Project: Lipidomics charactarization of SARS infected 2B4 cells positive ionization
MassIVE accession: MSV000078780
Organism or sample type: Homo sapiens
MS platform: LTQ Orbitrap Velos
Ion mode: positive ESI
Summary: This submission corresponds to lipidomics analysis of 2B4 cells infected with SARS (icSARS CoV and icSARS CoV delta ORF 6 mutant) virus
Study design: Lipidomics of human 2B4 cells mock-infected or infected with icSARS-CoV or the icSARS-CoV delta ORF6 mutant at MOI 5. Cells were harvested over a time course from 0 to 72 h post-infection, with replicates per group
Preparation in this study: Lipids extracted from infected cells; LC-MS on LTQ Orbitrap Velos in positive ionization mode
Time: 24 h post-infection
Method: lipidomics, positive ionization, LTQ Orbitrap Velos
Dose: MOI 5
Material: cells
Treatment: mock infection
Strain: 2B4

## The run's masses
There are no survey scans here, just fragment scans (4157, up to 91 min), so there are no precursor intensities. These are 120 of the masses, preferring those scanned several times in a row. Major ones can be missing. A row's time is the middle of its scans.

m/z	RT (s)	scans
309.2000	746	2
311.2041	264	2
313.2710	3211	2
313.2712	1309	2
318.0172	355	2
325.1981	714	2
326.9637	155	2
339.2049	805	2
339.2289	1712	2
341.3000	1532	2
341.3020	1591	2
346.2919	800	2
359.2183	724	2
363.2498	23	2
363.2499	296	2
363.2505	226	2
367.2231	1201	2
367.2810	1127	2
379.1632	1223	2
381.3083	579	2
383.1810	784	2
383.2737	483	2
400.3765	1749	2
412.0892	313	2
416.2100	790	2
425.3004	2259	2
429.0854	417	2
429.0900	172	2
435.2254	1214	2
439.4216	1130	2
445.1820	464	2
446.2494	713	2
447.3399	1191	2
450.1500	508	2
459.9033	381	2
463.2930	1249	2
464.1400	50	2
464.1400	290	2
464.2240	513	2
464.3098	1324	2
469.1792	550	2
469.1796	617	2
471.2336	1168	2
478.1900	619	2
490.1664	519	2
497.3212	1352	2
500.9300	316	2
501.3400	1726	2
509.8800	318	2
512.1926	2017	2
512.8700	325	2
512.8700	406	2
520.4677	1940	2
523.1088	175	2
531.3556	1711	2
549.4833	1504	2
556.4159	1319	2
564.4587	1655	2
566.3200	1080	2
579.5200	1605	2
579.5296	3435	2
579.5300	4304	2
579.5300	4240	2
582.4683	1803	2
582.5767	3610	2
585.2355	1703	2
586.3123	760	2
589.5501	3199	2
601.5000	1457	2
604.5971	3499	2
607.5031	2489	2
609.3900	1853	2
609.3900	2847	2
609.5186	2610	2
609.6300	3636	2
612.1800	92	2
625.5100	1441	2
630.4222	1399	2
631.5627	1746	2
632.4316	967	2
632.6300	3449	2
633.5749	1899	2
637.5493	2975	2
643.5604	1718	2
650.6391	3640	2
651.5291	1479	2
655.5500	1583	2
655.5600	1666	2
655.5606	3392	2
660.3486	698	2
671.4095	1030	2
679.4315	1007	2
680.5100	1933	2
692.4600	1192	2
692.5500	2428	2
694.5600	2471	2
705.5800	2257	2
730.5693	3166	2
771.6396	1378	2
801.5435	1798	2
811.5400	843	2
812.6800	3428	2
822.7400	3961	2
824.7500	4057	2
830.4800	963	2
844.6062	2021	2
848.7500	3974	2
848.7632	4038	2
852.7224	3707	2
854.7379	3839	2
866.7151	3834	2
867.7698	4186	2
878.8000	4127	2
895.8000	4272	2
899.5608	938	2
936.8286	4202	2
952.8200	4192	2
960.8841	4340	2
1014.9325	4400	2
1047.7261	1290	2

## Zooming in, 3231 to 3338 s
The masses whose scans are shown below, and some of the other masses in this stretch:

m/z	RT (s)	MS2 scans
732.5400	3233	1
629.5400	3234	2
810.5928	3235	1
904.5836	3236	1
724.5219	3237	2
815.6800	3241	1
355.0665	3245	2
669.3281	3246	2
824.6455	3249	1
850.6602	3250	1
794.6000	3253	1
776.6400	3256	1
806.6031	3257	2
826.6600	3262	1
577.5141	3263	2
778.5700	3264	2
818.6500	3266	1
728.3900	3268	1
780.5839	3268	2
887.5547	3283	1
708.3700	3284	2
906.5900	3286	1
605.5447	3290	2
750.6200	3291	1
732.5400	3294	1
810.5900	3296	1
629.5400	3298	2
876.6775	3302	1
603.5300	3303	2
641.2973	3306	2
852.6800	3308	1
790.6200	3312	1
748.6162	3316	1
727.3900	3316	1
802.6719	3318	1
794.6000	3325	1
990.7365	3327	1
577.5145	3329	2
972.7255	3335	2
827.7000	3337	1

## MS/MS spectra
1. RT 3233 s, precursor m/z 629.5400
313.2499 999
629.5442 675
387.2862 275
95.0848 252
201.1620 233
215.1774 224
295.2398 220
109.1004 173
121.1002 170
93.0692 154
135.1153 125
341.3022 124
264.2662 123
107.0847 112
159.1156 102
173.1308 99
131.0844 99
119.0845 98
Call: Formula only (level 4): C36H72N2O6, [M+H]+.
Peak assignments:
93.0692 C7H9+
95.0848 C7H11+
107.0847 C8H11+
109.1004 C8H13+
119.0845 C9H11+
121.1002 C9H13+
131.0844 C10H11+
135.1153 C10H15+
159.1156 C12H15+
173.1308 C13H17+
201.1620 C15H21+
215.1774 C16H23+
264.2662 C18H34N+
295.2398 C22H31+
313.2499 C22H33O+
341.3022 C21H41O3+
629.5442 precursor

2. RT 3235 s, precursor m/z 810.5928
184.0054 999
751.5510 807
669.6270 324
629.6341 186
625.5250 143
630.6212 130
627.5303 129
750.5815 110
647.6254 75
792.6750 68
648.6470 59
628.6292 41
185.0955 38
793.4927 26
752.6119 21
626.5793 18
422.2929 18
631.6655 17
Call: A weak lead: PC 38:4, C46H84NO8P, [M+H]+. A better scan would help confirm this. Estimated probability 0.67.
Peak assignments:
625.5250 C38H74O4P+ (loss of C8H11NO4)
627.5303 C41H71O4+ (loss of C5H14NO4P)

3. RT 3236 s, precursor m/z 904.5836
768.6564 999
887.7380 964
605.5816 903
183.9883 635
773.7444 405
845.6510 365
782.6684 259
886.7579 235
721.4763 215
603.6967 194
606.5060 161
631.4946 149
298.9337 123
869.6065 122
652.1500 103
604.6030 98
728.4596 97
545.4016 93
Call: Tentative composition C47H87NO13P+. Some main peaks are unassigned, so the spectrum may be mixed.

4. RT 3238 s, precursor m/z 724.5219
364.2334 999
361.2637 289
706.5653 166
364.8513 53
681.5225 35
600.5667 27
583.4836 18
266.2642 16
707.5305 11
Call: Tentative composition C41H75NO7P+. A better scan would help confirm this. Estimated probability 0.81.

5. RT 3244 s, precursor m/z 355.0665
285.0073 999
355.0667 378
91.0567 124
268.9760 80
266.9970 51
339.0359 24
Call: Reads as siloxane background ion. Estimated probability 0.95.

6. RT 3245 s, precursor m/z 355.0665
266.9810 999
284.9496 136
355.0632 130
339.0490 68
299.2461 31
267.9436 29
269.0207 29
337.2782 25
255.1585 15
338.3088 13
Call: Reads as siloxane background ion. A better scan would help confirm this. Estimated probability 0.93.

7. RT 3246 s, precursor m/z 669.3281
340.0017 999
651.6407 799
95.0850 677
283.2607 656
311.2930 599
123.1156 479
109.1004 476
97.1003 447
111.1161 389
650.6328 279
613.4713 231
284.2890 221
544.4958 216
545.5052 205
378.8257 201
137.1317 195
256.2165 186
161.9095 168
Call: Fragments with one fitting formula: 137.1317 C10H17+, 123.1156 C9H15+, 111.1161 C8H15+, 109.1004 C8H13+, 97.1003 C7H13+, 95.0850 C7H11+. Formula: undetermined. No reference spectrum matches.

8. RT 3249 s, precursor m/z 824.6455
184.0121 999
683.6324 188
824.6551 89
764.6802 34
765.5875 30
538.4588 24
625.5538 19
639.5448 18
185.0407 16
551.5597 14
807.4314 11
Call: Tentative composition C48H91NO7P+. A better scan would help confirm this. Estimated probability 0.82.

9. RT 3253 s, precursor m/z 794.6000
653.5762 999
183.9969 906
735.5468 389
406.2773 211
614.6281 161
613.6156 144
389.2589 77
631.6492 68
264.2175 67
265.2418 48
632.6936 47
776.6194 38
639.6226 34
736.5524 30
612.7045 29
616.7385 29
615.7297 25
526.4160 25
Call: Tentative composition C46H85NO7P+. A better scan would help confirm this.

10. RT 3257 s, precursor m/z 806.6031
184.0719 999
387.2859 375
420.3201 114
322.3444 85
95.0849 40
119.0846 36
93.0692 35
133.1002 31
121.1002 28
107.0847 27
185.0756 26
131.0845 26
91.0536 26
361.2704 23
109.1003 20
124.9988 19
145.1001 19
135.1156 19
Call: Tentative composition C47H85NO7P+. Estimated probability 0.69.
Peak assignments:
184.0719 C5H15NO4P+
322.3444 C22H44N+
387.2859 C25H39O3+
420.3201 C22H47NO4P+

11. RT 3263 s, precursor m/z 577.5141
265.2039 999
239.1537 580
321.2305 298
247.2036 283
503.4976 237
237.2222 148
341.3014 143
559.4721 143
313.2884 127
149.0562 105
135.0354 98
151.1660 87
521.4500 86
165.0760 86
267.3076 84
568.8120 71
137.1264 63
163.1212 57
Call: Ion formula C37H69O4+; adduct and structure open. A better scan would help confirm this.

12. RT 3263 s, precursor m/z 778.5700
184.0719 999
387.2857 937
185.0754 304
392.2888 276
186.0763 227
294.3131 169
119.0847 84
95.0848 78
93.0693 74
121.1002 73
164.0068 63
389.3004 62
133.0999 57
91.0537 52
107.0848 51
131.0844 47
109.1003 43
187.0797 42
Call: Tentative composition C45H81NO7P+. A better scan would help confirm this. Estimated probability 0.79.
Peak assignments:
91.0537 C7H7+
93.0693 C7H9+
95.0848 C7H11+
107.0848 C8H11+
109.1003 C8H13+
119.0847 C9H11+
121.1002 C9H13+
131.0844 C10H11+
133.0999 C10H13+
184.0719 C5H15NO4P+
294.3131 C20H40N+
387.2857 C25H39O3+
389.3004 C25H41O3+
392.2888 C20H43NO4P+

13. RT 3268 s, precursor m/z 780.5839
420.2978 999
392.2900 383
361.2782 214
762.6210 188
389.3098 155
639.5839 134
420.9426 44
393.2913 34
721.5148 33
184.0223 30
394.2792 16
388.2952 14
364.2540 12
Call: Ion formula C45H83NO7P+; adduct and structure open. Estimated probability 0.90. Class: Glycerophospholipids. A better scan would help confirm this.

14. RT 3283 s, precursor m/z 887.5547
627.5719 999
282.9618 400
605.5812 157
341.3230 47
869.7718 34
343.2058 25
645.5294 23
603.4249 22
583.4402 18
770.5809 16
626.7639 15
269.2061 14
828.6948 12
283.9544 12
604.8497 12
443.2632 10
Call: Tentative composition C47H84O13P+. A better scan would help confirm this.

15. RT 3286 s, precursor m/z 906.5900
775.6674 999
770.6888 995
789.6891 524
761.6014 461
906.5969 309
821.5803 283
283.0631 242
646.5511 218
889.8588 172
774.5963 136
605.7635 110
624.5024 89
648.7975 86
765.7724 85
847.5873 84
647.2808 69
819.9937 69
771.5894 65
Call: Tentative composition C47H87NO13P+. The selected precursor is its M+2 isotope peak.

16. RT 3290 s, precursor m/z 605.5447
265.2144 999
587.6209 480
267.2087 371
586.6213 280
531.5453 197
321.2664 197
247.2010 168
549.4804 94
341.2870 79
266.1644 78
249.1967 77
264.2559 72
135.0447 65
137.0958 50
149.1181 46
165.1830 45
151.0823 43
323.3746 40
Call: Tentative composition C39H73O4+. Estimated probability 0.55.
Peak assignments:
137.0958 C9H13O+
265.2144 C17H29O2+
267.2087 C20H27+
531.5453 C37H71O+ (loss of C2H2O3)

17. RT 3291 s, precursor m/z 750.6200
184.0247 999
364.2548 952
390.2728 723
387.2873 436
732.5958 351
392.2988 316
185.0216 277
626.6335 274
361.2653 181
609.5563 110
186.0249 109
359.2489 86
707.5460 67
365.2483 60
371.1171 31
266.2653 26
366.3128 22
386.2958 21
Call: Tentative composition C45H84NO7+. A better scan would help confirm this.

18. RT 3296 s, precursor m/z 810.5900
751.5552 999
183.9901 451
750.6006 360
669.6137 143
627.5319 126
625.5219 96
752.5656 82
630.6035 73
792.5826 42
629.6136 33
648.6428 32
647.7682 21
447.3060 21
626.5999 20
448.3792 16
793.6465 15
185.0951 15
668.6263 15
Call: Tentative composition C46H85NO8P+. A better scan would help confirm this. Estimated probability 0.62.
Peak assignments:
183.9901 C7H5O4P+•
627.5319 C41H71O4+ (loss of C5H14NO4P)
669.6137 C45H81O3+ (loss of CH4NO5P)
751.5552 C44H80O7P+ (loss of C2H5NO)
792.5826 C46H83NO7P+ (loss of H2O)

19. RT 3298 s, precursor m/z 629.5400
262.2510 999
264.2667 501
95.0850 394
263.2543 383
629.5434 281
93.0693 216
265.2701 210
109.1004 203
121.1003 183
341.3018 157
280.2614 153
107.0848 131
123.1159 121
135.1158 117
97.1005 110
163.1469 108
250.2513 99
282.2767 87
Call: Fragments with one fitting formula: 163.1469 C12H19+, 135.1158 C10H15+, 123.1159 C9H15+, 121.1003 C9H13+, 109.1004 C8H13+, 107.0848 C8H11+, 97.1005 C7H13+, 95.0850 C7H11+, 93.0693 C7H9+. Ranked ion formulas (unconfirmed): C36H73N2O6+, score 0.22. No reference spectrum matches.

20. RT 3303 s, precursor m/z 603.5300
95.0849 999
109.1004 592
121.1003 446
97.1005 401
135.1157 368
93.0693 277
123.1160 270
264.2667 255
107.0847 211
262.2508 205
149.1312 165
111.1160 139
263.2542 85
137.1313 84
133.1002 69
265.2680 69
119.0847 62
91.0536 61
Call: Likely formula C39H72O5 ([M+H-H2O]+, ion C39H71O4+). Estimated probability 0.89.
Peak assignments:
91.0536 C7H7+
93.0693 C7H9+
95.0849 C7H11+
97.1005 C7H13+
107.0847 C8H11+
109.1004 C8H13+
111.1160 C8H15+
119.0847 C9H11+
121.1003 C9H13+
123.1160 C9H15+
133.1002 C10H13+
135.1157 C10H15+
137.1313 C10H17+
149.1312 C11H17+

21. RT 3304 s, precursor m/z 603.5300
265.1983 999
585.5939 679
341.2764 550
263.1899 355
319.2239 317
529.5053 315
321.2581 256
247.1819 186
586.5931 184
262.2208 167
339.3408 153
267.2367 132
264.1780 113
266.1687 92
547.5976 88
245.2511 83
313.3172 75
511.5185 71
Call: Tentative composition C39H71O4+.

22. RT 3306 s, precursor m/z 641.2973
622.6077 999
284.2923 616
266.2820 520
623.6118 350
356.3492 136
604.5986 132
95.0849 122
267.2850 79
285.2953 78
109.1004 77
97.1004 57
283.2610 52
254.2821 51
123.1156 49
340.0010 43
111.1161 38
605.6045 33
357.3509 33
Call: Fragments with one fitting formula: 109.1004 C8H13+, 97.1004 C7H13+, 95.0849 C7H11+. Formula: undetermined. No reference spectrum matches.

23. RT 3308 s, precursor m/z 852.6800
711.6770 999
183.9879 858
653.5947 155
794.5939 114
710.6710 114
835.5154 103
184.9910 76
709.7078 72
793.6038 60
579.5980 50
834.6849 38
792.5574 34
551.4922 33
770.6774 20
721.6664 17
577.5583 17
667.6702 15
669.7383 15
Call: Tentative composition C50H95NO7P+. A better scan would help confirm this.

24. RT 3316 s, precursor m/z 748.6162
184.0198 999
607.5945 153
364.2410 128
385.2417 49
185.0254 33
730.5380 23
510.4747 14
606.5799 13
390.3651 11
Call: Tentative composition C42H87NO7P+. A better scan would help confirm this. Some main peaks are unassigned, so the spectrum may be mixed.

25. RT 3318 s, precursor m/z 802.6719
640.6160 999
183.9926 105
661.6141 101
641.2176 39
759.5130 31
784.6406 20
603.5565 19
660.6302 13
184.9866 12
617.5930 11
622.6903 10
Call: Likely the lipid HexCer 40:0;O3 (C46H91NO9, [M+H]+). A better scan would help confirm this. Estimated probability 0.76.
Peak assignments:
640.6160 C40H82NO4+ (loss of C6H10O5)

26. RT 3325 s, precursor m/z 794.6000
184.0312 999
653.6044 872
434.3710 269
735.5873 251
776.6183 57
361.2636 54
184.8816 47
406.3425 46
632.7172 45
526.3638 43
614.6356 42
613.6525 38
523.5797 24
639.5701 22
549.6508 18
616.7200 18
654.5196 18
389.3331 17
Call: Tentative composition C46H85NO7P+. A better scan would help confirm this.

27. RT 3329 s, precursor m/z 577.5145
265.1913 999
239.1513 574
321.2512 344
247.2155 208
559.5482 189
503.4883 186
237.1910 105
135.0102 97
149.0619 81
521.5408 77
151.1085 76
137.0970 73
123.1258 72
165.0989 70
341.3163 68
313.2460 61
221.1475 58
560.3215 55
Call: Ion formula C37H69O4+; adduct and structure open. A better scan would help confirm this.

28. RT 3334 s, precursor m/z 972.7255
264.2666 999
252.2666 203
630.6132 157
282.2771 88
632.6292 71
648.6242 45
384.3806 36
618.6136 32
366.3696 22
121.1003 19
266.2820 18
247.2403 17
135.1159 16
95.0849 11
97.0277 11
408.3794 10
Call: Likely formula C54H101NO13 ([M+H]+, ion C54H102NO13+). Estimated probability 0.99. Class: Sphingolipids.
Peak assignments:
252.2666 C17H34N+
264.2666 C18H34N+
282.2771 C18H36NO+
630.6132 C42H80NO2+
632.6292 C42H82NO2+
648.6242 C42H82NO3+

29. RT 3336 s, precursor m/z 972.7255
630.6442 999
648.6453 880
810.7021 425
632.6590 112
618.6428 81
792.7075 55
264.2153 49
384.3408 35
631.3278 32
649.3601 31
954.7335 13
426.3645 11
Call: Ion formula C54H102NO13+; adduct and structure open. A better scan would help confirm this.

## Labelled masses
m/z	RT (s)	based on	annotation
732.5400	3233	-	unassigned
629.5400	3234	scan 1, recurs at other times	probably C36H72N2O6 [M+H]+ (perhaps background, or a peak's tail)
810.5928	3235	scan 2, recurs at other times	tentatively PC 38:4, C46H84NO8P [M+H]+ (perhaps background, or a peak's tail)
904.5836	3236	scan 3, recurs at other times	tentatively C47H87NO13P+ (the spectrum may be mixed) (perhaps background, or a peak's tail)
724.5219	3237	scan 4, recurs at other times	tentatively C41H75NO7P+ (perhaps background, or a peak's tail)
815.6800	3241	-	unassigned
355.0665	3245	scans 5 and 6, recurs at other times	probably a siloxane background ion (perhaps background, or a peak's tail)
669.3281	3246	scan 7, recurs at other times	unassigned (perhaps background, or a peak's tail)
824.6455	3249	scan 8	tentatively C48H91NO7P+
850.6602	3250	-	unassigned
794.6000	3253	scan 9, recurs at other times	tentatively C46H85NO7P+ (perhaps background, or a peak's tail)
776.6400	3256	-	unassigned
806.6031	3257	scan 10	tentatively C47H85NO7P+
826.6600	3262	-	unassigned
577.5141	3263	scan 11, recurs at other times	probably C37H69O4+ (perhaps background, or a peak's tail)
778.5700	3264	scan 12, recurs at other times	tentatively C45H81NO7P+ (perhaps background, or a peak's tail)
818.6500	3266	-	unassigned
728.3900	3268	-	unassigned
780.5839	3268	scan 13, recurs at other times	probably C45H83NO7P+ (perhaps background, or a peak's tail)
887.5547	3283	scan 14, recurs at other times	tentatively C47H84O13P+ (perhaps background, or a peak's tail)
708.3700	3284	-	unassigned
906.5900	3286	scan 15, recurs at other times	perhaps an isotope peak of C47H87NO13P+ (perhaps background, or a peak's tail)
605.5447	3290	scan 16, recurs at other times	tentatively C39H73O4+ (perhaps background, or a peak's tail)
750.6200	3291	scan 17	tentatively C45H84NO7+
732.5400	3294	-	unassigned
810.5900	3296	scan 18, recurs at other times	tentatively C46H85NO8P+ (perhaps background, or a peak's tail)
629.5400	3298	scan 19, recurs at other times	unassigned (perhaps background, or a peak's tail)
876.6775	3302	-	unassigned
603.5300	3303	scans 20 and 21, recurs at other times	probably C39H72O5 [M+H-H2O]+ (perhaps background, or a peak's tail)
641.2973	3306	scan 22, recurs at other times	unassigned (perhaps background, or a peak's tail)
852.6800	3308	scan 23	tentatively C50H95NO7P+
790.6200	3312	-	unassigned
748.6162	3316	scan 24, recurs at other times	tentatively C42H87NO7P+ (the spectrum may be mixed) (perhaps background, or a peak's tail)
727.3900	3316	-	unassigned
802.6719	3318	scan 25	likely HexCer 40:0;O3, C46H91NO9 [M+H]+
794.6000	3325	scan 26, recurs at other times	tentatively C46H85NO7P+ (perhaps background, or a peak's tail)
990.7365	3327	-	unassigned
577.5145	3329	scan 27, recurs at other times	probably C37H69O4+ (perhaps background, or a peak's tail)
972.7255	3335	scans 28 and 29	probably C54H101NO13 [M+H]+
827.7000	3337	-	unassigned